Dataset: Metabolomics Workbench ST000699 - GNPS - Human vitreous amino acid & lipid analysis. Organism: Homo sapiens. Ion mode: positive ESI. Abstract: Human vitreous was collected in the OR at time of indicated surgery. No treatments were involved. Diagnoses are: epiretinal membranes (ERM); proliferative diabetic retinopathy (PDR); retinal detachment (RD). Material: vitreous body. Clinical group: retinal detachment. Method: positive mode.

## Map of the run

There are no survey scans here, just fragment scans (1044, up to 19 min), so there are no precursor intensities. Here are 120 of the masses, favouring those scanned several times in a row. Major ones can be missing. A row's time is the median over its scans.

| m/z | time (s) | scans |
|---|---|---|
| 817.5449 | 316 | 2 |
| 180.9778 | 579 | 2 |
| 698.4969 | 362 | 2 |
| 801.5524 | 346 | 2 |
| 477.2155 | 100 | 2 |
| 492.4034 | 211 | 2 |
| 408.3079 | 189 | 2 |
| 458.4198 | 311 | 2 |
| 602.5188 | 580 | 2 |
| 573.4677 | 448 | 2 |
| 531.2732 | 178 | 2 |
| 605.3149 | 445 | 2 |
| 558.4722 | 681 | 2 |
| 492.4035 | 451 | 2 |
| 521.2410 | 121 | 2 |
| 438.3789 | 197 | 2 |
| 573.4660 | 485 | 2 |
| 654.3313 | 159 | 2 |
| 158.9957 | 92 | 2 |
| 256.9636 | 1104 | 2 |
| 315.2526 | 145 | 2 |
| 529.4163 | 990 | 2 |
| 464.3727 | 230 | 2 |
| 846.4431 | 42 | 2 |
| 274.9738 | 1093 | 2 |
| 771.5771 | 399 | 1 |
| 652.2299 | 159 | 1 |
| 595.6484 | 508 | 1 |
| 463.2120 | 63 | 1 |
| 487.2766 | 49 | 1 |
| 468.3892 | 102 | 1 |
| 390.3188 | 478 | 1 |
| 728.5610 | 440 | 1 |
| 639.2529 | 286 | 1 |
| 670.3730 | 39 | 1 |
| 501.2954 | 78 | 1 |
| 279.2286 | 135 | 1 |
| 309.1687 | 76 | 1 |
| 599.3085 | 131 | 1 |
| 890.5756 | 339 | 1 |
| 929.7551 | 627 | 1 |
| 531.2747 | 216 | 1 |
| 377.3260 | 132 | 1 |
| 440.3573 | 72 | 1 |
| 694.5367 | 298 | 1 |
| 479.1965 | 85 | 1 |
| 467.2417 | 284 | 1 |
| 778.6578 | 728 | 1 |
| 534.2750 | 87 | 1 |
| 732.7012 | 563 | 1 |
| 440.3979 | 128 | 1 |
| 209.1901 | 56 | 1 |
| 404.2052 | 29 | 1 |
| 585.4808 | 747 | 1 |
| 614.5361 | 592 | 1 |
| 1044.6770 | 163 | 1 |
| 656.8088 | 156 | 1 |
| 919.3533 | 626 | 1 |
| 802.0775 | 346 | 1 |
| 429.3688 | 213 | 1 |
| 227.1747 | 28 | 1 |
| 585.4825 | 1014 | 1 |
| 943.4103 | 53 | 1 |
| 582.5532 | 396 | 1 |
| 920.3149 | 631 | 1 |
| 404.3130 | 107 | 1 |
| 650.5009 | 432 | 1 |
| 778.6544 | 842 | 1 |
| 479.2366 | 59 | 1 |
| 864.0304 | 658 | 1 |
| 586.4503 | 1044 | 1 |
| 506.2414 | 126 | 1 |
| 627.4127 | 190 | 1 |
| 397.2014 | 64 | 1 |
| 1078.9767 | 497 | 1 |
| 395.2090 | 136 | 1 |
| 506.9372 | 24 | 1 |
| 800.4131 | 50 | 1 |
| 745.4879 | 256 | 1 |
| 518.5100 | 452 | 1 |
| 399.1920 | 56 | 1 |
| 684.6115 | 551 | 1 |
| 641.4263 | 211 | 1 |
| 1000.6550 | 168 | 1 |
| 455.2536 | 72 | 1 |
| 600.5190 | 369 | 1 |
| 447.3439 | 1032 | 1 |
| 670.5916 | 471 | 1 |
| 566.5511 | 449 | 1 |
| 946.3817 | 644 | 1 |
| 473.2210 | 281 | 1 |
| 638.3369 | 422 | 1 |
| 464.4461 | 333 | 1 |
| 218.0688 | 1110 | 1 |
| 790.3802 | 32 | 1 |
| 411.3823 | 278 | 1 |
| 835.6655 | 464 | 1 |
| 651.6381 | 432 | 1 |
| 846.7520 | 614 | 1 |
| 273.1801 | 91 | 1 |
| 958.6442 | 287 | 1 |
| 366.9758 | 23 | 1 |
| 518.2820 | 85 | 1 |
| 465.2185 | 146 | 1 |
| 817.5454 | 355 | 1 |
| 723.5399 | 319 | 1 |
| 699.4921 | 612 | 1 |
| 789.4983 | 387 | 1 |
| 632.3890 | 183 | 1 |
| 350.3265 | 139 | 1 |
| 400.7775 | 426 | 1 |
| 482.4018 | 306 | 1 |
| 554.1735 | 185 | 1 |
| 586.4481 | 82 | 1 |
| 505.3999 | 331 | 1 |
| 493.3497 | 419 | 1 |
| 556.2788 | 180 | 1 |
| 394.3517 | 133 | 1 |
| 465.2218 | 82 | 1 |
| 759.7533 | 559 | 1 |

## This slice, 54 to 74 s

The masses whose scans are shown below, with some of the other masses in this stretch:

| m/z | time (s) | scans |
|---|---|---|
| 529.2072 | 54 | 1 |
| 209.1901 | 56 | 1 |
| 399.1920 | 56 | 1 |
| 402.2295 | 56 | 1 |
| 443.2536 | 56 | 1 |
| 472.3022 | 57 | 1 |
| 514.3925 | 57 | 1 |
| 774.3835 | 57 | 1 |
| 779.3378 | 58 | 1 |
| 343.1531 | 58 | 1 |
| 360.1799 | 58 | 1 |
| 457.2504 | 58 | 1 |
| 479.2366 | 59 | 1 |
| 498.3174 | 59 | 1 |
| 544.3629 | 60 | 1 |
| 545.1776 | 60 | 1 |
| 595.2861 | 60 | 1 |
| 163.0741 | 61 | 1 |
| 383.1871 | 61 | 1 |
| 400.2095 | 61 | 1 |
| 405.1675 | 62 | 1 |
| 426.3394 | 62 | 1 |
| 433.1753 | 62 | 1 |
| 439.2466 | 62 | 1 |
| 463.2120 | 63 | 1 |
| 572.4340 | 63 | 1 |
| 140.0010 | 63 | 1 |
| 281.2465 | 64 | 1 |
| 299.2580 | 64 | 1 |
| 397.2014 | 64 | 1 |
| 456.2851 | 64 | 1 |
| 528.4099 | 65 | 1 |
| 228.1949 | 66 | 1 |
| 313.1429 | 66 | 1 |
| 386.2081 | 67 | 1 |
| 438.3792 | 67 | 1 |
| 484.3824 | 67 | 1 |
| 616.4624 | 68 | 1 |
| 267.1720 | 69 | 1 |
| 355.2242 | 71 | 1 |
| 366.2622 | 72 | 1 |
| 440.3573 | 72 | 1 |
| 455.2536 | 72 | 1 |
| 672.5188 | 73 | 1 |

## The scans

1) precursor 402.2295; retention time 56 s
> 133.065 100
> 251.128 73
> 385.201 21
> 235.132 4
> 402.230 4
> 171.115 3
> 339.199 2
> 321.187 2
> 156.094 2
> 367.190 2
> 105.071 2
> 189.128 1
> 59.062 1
Tentative composition C23H32NO5+.
Peak formulas, by exact mass: 133.065: C9H9O+; 251.128: C14H19O4+ (C9H13NO lost); 385.201: C23H29O5+ (NH3 lost); 402.230: precursor

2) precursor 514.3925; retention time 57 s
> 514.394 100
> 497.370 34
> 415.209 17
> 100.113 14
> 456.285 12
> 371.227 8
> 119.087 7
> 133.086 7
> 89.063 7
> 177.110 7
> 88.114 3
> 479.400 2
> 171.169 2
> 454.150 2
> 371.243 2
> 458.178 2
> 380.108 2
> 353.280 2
Tentative composition C25H56NO9+.
Peak formulas, by exact mass: 119.087: C9H11+; 133.086: C6H13O3+; 371.227: C16H35O9+ (C9H21N lost); 497.370: C25H53O9+ (NH3 lost); 514.394: precursor

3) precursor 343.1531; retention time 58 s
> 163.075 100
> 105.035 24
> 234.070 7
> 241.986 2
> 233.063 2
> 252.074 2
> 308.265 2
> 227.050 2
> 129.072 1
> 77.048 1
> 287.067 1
[M+H]+ of C20H22O5; best candidate, uncertain: Di(propylene glycol) dibenzoate, CC(COCC(C)OC(=O)c1ccccc1)OC(=O)c1ccccc1.
Structure candidates for C20H22O5 [M+H]+, most likely first: Di(propylene glycol) dibenzoate, CC(COCC(C)OC(=O)c1ccccc1)OC(=O)c1ccccc1: 68%; 2-(2-benzoyloxypropoxy)propyl benzoate, CC(COC(=O)c1ccccc1)OCC(C)OC(=O)c1ccccc1: 9%; 3-(3-benzoyloxypropoxy)propyl benzoate, O=C(OCCCOCCCOC(=O)c1ccccc1)c1ccccc1: 8%; 2-(1-benzoyloxypropan-2-yloxy)propyl benzoate, CC(COC(=O)c1ccccc1)OC(C)COC(=O)c1ccccc1: 8%; something else: 7%
Peak formulas, by exact mass: 105.035: C7H5O+; 163.075: C10H11O2+ (C10H12O3 lost)

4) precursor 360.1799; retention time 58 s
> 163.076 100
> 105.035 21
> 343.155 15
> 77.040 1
Appears at about the same time as scan 3, and together they fit one molecule, C20H22O5, as [M+H]+ there and [M+NH4]+ here. Tentatively Di(propylene glycol) dibenzoate, CC(COCC(C)OC(=O)c1ccccc1)OC(=O)c1ccccc1 or a related isomer (C20H22O5, [M+NH4]+).
Structure candidates for C20H22O5 [M+NH4]+, most likely first: Di(propylene glycol) dibenzoate, CC(COCC(C)OC(=O)c1ccccc1)OC(=O)c1ccccc1: 40%; 3-(3-benzoyloxypropoxy)propyl benzoate, O=C(OCCCOCCCOC(=O)c1ccccc1)c1ccccc1: 8%; 2-(2-benzoyloxypropoxy)propyl benzoate, CC(COC(=O)c1ccccc1)OCC(C)OC(=O)c1ccccc1: 4%; 2-(1-benzoyloxypropan-2-yloxy)propyl benzoate, CC(COC(=O)c1ccccc1)OC(C)COC(=O)c1ccccc1: 3%; something else: 45%
Peak formulas, by exact mass: 105.035: C7H5O+; 163.076: C10H11O2+ (C10H15NO3 lost); 343.155: C20H23O5+ (NH3 lost)

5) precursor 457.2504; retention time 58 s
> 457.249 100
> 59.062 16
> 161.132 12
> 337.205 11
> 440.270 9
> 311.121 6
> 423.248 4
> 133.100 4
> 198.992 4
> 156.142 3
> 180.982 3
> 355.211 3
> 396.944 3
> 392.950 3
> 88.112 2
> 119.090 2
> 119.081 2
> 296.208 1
Fragments with one fitting formula: 88.112 C5H14N+.

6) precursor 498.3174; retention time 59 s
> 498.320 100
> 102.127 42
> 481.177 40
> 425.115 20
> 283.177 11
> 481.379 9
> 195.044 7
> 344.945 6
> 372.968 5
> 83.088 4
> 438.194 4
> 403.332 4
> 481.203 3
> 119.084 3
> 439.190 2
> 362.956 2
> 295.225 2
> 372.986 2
Tentative composition C25H49KNO6+. This ion alone may not settle the call.

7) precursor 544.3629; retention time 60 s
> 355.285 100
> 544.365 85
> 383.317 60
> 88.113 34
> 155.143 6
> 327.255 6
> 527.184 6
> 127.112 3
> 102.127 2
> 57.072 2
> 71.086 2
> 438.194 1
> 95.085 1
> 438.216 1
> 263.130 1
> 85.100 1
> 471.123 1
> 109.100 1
Fragments with one fitting formula: 88.113 C5H14N+. Tentative formulas, best first: C32H50NO6+, score 0.48.

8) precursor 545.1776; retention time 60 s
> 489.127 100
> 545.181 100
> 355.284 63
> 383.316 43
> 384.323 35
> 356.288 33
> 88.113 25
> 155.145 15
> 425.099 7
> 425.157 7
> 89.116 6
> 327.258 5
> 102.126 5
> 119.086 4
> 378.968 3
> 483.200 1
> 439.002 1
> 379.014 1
Fragments with one fitting formula: 155.145 C10H19O+, 88.113 C5H14N+.

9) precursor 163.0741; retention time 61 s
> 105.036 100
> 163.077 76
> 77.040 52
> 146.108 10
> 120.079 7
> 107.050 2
Tentative composition C10H11O2+. A better scan would help confirm this.

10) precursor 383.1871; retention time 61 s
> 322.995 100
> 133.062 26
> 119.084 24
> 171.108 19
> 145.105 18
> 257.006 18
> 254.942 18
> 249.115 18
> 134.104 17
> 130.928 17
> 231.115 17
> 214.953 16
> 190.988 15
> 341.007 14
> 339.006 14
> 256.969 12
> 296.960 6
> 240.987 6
Tentative composition C23H27O5+. This ion alone may not settle the call.

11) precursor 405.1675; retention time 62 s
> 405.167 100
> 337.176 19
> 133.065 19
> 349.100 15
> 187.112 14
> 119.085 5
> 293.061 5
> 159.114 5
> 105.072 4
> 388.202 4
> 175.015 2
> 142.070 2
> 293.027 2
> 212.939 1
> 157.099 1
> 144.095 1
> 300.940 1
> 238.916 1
C23H26NaO5+; most likely C23H26O5 as [M+Na]+. No structure assigned. This ion alone may not settle the call.
Peak formulas, by exact mass: 119.085: C9H11+; 133.065: C9H9O+; 187.112: C13H15O+; 405.167: precursor

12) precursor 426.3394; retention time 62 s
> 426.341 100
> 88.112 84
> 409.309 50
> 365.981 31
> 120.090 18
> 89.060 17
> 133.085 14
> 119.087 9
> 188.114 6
Tentative composition C21H48NO7+. A better scan would help confirm this.
Peak formulas, by exact mass: 89.060: C4H9O2+; 119.087: C9H11+; 133.085: C6H13O3+; 426.341: precursor

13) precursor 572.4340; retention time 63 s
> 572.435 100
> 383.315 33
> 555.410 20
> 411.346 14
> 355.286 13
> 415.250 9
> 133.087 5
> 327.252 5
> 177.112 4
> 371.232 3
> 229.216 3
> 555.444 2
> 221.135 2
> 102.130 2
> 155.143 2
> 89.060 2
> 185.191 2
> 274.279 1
Neutral losses: NH3 to 555.410. Fragments with one fitting formula: 89.060 C4H9O2+.

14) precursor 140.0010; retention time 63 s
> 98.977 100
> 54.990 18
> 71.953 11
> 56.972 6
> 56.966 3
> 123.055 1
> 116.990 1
Reads as inorganic or metal-containing ion.

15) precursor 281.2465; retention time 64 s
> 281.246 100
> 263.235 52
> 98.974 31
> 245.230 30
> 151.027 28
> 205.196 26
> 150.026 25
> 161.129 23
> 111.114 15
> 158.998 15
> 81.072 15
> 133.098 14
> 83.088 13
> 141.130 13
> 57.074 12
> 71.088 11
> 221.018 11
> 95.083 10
Ion formula C18H33O2+; adduct and structure open.

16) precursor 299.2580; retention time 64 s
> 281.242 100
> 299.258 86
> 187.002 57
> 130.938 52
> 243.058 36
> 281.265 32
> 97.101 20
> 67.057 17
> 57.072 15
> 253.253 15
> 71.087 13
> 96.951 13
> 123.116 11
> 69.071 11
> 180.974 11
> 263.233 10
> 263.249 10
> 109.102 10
Ion formula C18H35O3+; adduct and structure open. A better scan would help confirm this. Some main peaks are unassigned, so the spectrum may be mixed.

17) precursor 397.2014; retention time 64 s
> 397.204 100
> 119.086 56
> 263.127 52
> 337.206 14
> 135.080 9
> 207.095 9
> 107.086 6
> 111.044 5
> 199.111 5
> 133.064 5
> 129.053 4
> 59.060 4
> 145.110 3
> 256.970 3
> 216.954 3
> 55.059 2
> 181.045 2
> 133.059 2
Ion formula C24H29O5+; adduct and structure open.
Structure candidates for C24H30O6 [M+H-H2O]+, most likely first: Dimethyldibenzylidene sorbitol, Cc1ccc(C2OC3COC(c4ccc(C)c(C)c4)OC3C(C(O)CO)O2)cc1C: 21%; Cc1ccc(C)c(C2OC3COC(c4cc(C)ccc4C)OC3C(C(O)CO)O2)c1: 4%; something else: 75%
Peak formulas, by exact mass: 107.086: C8H11+; 111.044: C6H7O2+; 119.086: C9H11+; 133.064: C9H9O+; 135.080: C9H11O+; 199.111: C14H15O+ (C10H14O4 lost); 263.127: C15H19O4+ (C9H10O lost); 397.204: precursor

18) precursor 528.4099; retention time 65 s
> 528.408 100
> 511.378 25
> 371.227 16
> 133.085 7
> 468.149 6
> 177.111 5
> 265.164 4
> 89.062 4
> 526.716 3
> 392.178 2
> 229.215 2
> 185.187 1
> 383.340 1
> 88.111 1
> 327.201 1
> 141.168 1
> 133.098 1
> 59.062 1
Tentative composition C26H58NO9+. A better scan would help confirm this.

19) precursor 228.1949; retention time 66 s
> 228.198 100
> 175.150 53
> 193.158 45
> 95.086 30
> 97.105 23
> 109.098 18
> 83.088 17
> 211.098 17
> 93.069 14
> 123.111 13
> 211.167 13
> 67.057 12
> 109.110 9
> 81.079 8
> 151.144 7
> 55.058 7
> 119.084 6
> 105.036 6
Ion formula C13H26NO2+; adduct and structure open. A better scan would help confirm this.

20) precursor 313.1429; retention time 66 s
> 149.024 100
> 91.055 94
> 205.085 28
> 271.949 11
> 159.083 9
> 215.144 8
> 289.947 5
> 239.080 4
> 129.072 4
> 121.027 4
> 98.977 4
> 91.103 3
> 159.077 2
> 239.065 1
[M+H]+ of C19H20O4; probably Benzyl butyl phthalate, CCCCOC(=O)c1ccccc1C(=O)OCc1ccccc1 or a near isomer.
Structure candidates for C19H20O4 [M+H]+, most likely first: Benzyl butyl phthalate, CCCCOC(=O)c1ccccc1C(=O)OCc1ccccc1: 44%; something else: 56%
Peak formulas, by exact mass: 91.055: C7H7+; 121.027: C7H5O2+ (C12H16O2 lost); 149.024: C8H5O3+ (C11H16O lost); 205.085: C12H13O3+ (C7H8O lost); 215.144: C15H19O+ (C4H2O3 lost)

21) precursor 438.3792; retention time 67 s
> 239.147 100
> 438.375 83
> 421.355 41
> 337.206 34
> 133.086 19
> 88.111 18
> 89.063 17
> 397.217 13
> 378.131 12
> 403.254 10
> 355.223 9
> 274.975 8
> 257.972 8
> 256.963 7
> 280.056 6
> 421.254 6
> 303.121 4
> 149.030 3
Neutral losses: NH3 to 421.355. Fragments with one fitting formula: 88.111 C5H14N+.

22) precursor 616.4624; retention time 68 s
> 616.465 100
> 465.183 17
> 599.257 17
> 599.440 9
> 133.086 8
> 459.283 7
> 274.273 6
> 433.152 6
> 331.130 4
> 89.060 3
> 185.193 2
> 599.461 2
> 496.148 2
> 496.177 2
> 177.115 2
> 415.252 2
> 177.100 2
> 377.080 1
Ion formula C30H66NO11+; adduct and structure open.

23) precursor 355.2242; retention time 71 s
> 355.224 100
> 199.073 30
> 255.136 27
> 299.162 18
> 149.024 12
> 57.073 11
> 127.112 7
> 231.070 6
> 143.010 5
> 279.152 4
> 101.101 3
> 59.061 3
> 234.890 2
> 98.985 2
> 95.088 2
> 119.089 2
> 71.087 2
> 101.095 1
Tentative composition C21H32NaO3+. A better scan would help confirm this.
Peak formulas, by exact mass: 101.095: C6H13O+; 127.112: C8H15O+; 143.010: C7H4NaO2+; 149.024: C8H5O3+; 199.073: C11H12NaO2+ (C10H20O lost); 255.136: C15H20NaO2+ (C6H12O lost); 299.162: C17H24NaO3+ (C4H8 lost); 355.224: precursor

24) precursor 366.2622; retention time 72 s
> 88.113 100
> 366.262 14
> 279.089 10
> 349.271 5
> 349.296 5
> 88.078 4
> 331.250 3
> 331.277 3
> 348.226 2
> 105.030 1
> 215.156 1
Fragments with one fitting formula: 88.113 C5H14N+. Tentative formulas, best first: C21H36NO4+, score 0.44.

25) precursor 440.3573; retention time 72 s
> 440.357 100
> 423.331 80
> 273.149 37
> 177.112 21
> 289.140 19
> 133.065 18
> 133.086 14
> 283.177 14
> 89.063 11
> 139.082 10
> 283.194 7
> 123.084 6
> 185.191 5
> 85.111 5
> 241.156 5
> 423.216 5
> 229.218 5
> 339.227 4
Tentatively CCCCCCCCCCOCCOCCOCCOCCOCCOCCO or a related isomer (C22H46O7, [M+NH4]+). Class: Organooxygen compounds.
Peak formulas, by exact mass: 133.065: C9H9O+; 133.086: C6H13O3+; 177.112: C8H17O4+; 185.191: C12H25O+; 229.218: C14H29O2+; 283.177: C12H27O7+ (C10H23N lost); 423.331: C22H47O7+ (NH3 lost); 440.357: precursor

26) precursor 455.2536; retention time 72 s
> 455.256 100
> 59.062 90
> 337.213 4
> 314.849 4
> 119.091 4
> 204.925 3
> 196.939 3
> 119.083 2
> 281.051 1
Tentative composition C26H35N2O5+. This ion alone may not settle the call.

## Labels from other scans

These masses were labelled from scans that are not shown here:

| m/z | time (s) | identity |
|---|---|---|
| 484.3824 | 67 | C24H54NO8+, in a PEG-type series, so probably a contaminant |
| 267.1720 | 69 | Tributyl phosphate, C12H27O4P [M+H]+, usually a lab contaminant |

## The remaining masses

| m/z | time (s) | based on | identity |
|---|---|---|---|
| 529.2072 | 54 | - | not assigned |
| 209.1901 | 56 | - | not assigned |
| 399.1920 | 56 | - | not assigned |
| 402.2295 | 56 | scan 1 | tentatively C23H32NO5+ |
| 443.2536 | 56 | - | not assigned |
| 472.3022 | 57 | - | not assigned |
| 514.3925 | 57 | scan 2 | tentatively C25H56NO9+ |
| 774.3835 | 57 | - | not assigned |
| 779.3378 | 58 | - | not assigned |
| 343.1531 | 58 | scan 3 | tentatively Di(propylene glycol) dibenzoate, C20H22O5 [M+H]+, usually a lab contaminant |
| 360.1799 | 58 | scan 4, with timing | probably [M+NH4]+ of the molecule that gives 343.1531 (tentatively Di(propylene glycol) dibenzoate), usually a lab contaminant |
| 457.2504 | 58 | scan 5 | not assigned |
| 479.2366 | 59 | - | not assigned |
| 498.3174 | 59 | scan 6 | tentatively C25H49KNO6+ |
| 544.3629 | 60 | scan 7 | not assigned |
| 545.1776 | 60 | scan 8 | not assigned |
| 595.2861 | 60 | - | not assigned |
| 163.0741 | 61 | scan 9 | tentatively C10H11O2+ |
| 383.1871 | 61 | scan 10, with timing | probably [M+H]+ of the molecule that gives 405.1675 (C23H26O5) |
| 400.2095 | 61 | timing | probably [M+NH4]+ of the molecule that gives 405.1675 (C23H26O5) |
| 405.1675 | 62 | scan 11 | probably C23H26O5 [M+Na]+ |
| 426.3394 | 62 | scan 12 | tentatively C21H48NO7+ |
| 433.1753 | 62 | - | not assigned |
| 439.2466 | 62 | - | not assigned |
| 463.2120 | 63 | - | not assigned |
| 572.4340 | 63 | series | likely a PEG-type polymer or detergent, one of a series 44.026 Da apart in neutral mass |
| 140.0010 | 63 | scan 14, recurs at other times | probably an inorganic or metal-containing ion (perhaps background, or a peak's tail) |
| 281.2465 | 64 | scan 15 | probably C18H33O2+ |
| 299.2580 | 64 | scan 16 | probably C18H35O3+ (the spectrum may be mixed) |
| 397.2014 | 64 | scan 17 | C24H29O5+ |
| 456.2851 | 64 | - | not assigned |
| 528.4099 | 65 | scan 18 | tentatively C26H58NO9+, in a PEG-type series, so probably a contaminant |
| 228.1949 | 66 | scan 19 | probably C13H26NO2+ |
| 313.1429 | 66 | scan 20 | likely Benzyl butyl phthalate or an isomer, C19H20O4 [M+H]+, usually a lab contaminant |
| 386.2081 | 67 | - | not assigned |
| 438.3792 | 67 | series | likely a PEG-type polymer or detergent, one of a series 44.026 Da apart in neutral mass |
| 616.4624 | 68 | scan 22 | probably C30H66NO11+, in a PEG-type series, so probably a contaminant |
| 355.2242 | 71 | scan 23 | tentatively C21H32NaO3+ |
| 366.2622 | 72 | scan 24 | not assigned |
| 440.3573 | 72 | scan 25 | tentatively CCCCCCCCCCOCCOCCOCCOCCOCCOCCO or an isomer, C22H46O7 [M+NH4]+, usually a lab contaminant |
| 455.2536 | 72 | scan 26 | tentatively C26H35N2O5+ |
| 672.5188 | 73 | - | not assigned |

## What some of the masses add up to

- At 58 s, 2 masses probably come from one molecule, tentatively Di(propylene glycol) dibenzoate (C20H22O5), usually a lab contaminant: 343.1531 [M+H]+ and 360.1799 [M+NH4]+.
- At 62 s, 3 masses probably come from one molecule, C23H26O5: 405.1675 [M+Na]+, 383.1871 [M+H]+ and 400.2095 [M+NH4]+.